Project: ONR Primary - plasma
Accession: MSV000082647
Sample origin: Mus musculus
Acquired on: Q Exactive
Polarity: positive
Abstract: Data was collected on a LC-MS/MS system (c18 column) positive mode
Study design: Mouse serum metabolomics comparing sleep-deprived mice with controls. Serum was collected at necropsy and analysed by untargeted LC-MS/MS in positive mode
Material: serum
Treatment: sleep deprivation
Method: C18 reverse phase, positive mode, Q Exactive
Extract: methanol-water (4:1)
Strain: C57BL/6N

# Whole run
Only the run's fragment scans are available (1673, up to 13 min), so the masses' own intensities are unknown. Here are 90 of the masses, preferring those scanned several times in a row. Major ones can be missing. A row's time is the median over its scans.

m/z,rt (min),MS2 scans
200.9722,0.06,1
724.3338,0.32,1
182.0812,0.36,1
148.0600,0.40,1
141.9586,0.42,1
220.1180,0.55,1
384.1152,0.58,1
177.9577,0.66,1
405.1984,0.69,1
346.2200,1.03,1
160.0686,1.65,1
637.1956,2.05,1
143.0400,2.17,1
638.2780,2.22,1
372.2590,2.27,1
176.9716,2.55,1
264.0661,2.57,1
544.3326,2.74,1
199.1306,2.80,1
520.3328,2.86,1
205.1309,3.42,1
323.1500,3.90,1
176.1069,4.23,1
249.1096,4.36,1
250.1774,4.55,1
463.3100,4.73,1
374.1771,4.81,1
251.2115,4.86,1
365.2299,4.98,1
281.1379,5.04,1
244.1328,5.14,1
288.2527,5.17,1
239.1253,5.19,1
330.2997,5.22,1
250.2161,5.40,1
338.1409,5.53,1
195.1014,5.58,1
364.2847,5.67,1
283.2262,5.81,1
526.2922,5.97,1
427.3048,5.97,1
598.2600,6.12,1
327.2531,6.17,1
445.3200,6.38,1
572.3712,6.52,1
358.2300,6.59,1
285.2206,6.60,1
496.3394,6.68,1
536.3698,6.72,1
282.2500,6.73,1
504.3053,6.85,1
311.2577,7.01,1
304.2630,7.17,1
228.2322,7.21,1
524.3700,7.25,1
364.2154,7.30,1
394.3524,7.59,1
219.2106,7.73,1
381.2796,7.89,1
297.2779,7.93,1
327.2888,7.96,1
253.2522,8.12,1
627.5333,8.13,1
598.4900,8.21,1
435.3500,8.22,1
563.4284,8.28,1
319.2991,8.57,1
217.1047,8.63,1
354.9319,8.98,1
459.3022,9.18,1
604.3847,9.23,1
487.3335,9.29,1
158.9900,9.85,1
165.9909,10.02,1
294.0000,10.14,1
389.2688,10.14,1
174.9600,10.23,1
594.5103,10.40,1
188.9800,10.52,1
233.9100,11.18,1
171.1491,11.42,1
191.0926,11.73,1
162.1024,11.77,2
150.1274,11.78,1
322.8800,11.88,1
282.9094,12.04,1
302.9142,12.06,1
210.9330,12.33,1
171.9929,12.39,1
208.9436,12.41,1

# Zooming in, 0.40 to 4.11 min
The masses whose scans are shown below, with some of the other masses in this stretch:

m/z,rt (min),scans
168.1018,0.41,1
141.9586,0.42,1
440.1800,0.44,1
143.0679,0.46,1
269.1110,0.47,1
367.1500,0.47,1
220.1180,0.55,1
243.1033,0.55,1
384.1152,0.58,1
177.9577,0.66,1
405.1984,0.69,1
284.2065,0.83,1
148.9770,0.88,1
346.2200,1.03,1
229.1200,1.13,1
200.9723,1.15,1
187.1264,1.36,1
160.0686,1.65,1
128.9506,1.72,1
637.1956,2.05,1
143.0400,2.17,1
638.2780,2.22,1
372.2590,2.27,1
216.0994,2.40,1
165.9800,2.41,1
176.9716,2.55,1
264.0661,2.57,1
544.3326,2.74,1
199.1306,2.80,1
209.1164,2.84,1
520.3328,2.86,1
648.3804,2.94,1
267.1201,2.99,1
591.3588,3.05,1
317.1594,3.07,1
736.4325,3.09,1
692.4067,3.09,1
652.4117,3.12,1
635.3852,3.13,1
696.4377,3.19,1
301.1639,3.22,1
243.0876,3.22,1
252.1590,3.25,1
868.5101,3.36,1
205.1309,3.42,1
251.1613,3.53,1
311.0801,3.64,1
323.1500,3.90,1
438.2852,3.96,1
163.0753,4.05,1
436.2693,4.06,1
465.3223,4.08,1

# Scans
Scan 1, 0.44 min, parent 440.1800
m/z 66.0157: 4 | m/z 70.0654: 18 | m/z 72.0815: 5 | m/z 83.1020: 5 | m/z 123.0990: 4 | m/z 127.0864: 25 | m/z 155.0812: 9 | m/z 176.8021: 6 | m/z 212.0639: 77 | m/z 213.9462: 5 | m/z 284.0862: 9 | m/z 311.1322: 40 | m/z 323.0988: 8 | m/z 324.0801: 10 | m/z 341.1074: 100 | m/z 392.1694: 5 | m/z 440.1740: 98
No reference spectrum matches. No formula scored well. Fragments with one fitting formula: 155.0812 C7H11N2O2+, 127.0864 C6H11N2O+, 70.0654 C4H8N+. Possible markers: 70.0654 (proline immonium).

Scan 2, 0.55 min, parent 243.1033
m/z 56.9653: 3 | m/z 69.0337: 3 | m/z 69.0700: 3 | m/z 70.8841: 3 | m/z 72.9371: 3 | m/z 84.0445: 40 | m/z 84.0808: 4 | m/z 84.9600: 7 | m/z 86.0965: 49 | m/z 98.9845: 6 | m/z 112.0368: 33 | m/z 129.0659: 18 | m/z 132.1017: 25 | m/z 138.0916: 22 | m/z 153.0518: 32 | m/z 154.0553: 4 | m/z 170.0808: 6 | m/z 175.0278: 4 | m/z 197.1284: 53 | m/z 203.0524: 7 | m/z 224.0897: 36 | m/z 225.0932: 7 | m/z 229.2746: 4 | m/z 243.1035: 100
Tentative composition C9H17NNaO5+. The selected precursor is its M+1 isotope peak.

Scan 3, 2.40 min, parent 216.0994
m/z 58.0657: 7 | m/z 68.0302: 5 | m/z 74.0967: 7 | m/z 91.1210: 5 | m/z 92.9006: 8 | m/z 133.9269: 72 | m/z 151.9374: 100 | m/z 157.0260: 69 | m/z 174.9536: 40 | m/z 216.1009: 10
Ion formula C11H15NNaO2+; adduct and structure open. Another ion of the same compound would help confirm this.

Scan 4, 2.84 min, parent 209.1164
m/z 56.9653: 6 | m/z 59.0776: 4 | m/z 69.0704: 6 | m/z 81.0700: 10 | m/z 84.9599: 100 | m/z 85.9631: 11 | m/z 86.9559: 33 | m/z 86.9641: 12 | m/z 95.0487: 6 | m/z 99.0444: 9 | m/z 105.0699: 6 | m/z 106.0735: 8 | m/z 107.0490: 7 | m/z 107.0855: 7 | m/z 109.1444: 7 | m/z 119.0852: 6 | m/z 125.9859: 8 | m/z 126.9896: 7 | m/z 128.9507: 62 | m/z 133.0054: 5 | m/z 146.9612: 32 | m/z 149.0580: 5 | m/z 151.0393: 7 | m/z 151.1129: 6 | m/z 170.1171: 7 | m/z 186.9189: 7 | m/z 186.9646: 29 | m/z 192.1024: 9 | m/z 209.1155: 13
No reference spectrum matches. No formula scored well. Fragments with one fitting formula: 107.0855 C8H11+, 107.0490 C7H7O+, 105.0699 C8H9+, 99.0444 C5H7O2+, 81.0700 C6H9+.

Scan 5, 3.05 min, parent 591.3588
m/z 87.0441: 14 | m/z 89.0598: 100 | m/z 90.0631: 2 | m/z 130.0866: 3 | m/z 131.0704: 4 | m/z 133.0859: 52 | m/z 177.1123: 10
Assigned product ions: 177.1123 C8H17O4+, 133.0859 C6H13O3+, 89.0598 C4H9O2+, 87.0441 C4H7O2+. Level 2: HO-PEG13-OH | C26H54O14 | [M+H]+ | C(COCCOCCOCCOCCOCCOCCOCCOCCOCCOCCO)OCCOCCO

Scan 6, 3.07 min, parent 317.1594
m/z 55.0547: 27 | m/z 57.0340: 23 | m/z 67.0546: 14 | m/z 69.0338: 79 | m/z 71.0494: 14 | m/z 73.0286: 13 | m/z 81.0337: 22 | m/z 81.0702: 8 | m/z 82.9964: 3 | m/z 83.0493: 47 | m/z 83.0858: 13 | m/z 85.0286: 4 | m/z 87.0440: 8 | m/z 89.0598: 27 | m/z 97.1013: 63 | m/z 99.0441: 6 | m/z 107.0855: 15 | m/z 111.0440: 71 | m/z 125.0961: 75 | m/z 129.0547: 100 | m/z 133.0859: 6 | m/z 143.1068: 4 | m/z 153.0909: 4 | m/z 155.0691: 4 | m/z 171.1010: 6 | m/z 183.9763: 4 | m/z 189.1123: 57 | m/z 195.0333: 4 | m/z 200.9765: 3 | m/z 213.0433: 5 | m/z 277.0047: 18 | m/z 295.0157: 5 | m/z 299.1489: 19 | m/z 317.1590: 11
Fragments: 129.0547 C6H9O3+, 69.0338 C4H5O+. Ion formula C15H25O7+; adduct and structure open.

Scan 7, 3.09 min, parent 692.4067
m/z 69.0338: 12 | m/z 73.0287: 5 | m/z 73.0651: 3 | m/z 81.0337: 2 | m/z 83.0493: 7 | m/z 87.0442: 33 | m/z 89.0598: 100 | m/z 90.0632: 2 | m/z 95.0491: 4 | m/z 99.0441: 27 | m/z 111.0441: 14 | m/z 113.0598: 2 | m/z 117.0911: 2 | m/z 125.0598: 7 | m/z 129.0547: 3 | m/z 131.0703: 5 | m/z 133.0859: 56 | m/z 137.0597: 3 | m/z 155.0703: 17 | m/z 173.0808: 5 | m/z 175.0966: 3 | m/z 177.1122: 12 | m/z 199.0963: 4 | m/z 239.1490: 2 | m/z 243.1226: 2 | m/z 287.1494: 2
Assigned product ions: 133.0859 C6H13O3+, 89.0598 C4H9O2+. Likely formula C30H58O16 ([M+NH4]+, ion C30H62NO16+).

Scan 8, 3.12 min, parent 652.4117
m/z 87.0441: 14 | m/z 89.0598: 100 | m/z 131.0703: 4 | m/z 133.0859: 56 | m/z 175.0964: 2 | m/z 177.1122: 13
Fragment formulas: 177.1122 C8H17O4+, 175.0964 C8H15O4+, 133.0859 C6H13O3+, 131.0703 C6H11O3+, 89.0598 C4H9O2+, 87.0441 C4H7O2+. Level 3: C28H58O15 | [M+NH4]+ | HO-PEG14-OH or isomer | C(COCCOCCOCCOCCO)OCCOCCOCCOCCOCCOCCOCCOCCOCCO

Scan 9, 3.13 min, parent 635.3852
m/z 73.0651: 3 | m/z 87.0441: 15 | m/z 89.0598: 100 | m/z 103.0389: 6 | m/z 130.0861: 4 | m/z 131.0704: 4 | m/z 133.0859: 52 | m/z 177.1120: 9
Elutes with scan 8, and together they fit one molecule, C28H58O15, as [M+NH4]+ there and [M+H]+ here. Fragment formulas: 133.0859 C6H13O3+, 89.0598 C4H9O2+. Likely HO-PEG14-OH, OCCOCCOCCOCCOCCOCCOCCOCCOCCOCCOCCOCCOCCOCCO (C28H58O15, [M+H]+). Class: Organooxygen compounds.
Ranked candidates for C28H58O15 [M+H]+:
  83% HO-PEG14-OH, OCCOCCOCCOCCOCCOCCOCCOCCOCCOCCOCCOCCOCCOCCO
  17% not listed

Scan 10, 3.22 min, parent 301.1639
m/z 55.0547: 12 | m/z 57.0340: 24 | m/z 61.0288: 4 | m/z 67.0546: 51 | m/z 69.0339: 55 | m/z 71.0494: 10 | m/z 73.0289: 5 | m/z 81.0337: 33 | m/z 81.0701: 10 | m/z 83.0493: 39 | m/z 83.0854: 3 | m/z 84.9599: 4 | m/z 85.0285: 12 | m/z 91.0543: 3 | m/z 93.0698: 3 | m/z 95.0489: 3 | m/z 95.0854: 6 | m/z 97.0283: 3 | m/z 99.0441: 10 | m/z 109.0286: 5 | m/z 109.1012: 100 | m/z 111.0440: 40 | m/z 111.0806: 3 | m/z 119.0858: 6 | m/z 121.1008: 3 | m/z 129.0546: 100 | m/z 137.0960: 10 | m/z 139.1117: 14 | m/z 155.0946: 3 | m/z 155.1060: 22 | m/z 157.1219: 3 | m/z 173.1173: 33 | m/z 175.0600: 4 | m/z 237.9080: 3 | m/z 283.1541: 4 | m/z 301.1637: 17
Ion formula C15H25O6+; adduct and structure open.

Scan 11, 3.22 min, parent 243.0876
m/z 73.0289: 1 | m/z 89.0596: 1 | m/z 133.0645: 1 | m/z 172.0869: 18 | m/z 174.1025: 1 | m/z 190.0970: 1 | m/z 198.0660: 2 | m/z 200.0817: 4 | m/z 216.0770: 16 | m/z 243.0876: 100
Neutral losses: CHN (hydrogen cyanide) to 216.0770. C12H10N4O2, seen as [M+H]+. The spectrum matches lumichrome, Cc1cc2nc3nc(O)nc(O)c3nc2cc1C (MSI level 2).

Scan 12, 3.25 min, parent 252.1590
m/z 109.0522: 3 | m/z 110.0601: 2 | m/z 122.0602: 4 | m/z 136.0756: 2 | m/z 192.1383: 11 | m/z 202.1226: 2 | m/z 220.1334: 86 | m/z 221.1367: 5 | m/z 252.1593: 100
Assigned ions: 220.1334 C13H18NO2+, 192.1383 C12H18NO+, 122.0602 C7H8NO+. Likely formula C14H21NO3 ([M+H]+, ion C14H22NO3+).
Ranked candidates for C14H21NO3 [M+H]+:
  10% COC(=O)CCCCCCCc1ccc(O)cn1 (in silico)
  90% not listed

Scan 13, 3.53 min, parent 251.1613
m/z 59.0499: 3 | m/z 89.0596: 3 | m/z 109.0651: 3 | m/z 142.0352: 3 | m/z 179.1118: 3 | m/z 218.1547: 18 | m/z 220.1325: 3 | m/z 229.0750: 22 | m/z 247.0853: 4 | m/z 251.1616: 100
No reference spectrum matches. No formula scored well. Fragments with one fitting formula: 89.0596 C4H9O2+. Possible markers: 89.0596 (polyethylene glycol unit).

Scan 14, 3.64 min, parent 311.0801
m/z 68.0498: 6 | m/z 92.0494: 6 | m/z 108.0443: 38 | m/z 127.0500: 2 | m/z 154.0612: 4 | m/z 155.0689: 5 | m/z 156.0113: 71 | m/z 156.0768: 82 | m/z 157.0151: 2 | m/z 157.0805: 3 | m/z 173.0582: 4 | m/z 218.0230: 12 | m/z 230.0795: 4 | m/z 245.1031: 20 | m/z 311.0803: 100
Fragments: 245.1031 C12H13N4O2+, 218.0230 C6H8N3O4S+, 156.0768 C6H10N3O2+, 156.0113 C6H6NO2S+, 108.0443 C6H6NO+, 92.0494 C6H6N+. Level 2: Sulfadimethoxine | C12H14N4O4S | [M+H]+ | COc1cc(NS(=O)(=O)c2ccc(N)cc2)nc(OC)n1 The isomer Sulfadoxine (COc1ncnc(NS(=O)(=O)c2ccc(N)cc2)c1OC) fits about as well.

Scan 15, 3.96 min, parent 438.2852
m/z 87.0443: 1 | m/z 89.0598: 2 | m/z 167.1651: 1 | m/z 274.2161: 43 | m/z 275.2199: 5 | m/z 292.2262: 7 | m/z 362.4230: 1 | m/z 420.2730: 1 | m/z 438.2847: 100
Assigned ions: 292.2262 C18H30NO2+, 274.2161 C18H28NO+. Tentative composition C24H40NO6+.

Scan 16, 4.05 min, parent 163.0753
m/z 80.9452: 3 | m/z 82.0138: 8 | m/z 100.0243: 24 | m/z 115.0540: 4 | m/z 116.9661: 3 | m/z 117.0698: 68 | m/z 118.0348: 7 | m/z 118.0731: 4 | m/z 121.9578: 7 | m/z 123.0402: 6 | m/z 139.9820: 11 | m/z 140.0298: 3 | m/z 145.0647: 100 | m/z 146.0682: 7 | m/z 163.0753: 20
Fragment formulas: 145.0647 C10H9O+, 117.0698 C9H9+, 115.0540 C9H7+. Ion formula C10H11O2+; adduct and structure open. Possibly formed in the source.

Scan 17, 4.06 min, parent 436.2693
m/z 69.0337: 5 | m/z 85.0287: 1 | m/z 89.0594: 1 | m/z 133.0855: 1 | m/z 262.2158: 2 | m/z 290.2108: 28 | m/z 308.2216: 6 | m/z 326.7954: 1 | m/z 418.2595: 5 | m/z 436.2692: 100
Fragment formulas: 418.2595 C24H36NO5+, 308.2216 C18H30NO3+, 290.2108 C18H28NO2+. Ion formula C24H38NO6+; adduct and structure open.

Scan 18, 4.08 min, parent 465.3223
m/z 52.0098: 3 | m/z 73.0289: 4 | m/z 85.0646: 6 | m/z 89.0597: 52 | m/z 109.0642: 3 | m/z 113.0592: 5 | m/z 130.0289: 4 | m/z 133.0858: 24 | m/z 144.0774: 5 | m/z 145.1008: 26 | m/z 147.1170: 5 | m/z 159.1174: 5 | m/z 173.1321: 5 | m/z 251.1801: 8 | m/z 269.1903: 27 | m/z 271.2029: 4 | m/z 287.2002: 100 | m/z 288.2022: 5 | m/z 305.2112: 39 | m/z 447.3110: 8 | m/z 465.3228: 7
Tentative composition C27H45O6+. A better scan would help confirm this.

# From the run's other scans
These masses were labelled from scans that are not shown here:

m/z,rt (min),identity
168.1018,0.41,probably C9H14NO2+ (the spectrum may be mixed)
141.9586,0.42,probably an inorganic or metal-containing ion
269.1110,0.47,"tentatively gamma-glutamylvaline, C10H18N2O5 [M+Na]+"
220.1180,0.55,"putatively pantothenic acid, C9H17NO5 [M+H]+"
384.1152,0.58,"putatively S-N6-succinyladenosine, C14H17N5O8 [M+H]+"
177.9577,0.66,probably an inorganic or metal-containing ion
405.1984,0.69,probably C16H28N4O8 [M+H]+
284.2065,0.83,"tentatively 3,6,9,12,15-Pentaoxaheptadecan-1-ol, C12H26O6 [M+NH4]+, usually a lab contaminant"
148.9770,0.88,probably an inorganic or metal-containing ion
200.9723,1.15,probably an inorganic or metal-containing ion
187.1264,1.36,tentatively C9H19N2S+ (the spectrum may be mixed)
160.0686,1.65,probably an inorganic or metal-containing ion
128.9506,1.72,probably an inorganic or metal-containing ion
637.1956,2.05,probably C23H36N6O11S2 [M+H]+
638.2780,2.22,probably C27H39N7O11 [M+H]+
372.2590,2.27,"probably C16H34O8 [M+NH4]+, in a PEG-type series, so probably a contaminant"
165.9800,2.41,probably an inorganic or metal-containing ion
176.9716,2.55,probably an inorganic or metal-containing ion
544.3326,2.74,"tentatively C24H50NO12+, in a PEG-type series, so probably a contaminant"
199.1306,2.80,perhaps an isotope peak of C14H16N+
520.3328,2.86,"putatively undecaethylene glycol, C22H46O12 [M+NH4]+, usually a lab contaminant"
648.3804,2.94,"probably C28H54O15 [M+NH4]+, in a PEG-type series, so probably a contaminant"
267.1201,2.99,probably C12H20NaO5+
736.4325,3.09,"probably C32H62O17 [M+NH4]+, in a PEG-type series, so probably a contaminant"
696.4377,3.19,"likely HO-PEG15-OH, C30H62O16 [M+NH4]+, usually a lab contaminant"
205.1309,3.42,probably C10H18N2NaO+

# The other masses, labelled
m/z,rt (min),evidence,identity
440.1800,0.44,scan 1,unknown
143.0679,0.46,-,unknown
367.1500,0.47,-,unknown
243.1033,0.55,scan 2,perhaps an isotope peak of C9H17NNaO5+
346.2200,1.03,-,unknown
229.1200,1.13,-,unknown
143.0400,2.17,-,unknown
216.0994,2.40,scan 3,probably C11H15NNaO2+
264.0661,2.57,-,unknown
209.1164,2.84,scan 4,unknown
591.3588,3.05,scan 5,"putatively HO-PEG13-OH, C26H54O14 [M+H]+, usually a lab contaminant"
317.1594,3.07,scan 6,C15H25O7+
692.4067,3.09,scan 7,"probably C30H58O16 [M+NH4]+, in a PEG-type series, so probably a contaminant"
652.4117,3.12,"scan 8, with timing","probably [M+NH4]+ of the molecule that gives 635.3852 (likely HO-PEG14-OH), usually a lab contaminant"
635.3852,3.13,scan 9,"likely HO-PEG14-OH, C28H58O15 [M+H]+, usually a lab contaminant"
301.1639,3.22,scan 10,C15H25O6+
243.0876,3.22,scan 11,"putatively lumichrome, C12H10N4O2 [M+H]+"
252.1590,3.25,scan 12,probably C14H21NO3 [M+H]+
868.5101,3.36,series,"likely a PEG-type polymer or detergent, in a series 44.026 Da apart in neutral mass"
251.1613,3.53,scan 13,unknown
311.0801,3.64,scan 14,"putatively Sulfadimethoxine or an isomer, C12H14N4O4S [M+H]+, often an added standard"
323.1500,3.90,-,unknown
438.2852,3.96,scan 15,tentatively C24H40NO6+
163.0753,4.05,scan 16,C10H11O2+
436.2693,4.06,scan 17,C24H38NO6+
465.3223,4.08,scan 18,tentatively C27H45O6+

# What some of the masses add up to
- At 3.13 min, 2 masses probably come from one molecule, likely HO-PEG14-OH (C28H58O15), usually a lab contaminant: 635.3852 [M+H]+ and 652.4117 [M+NH4]+.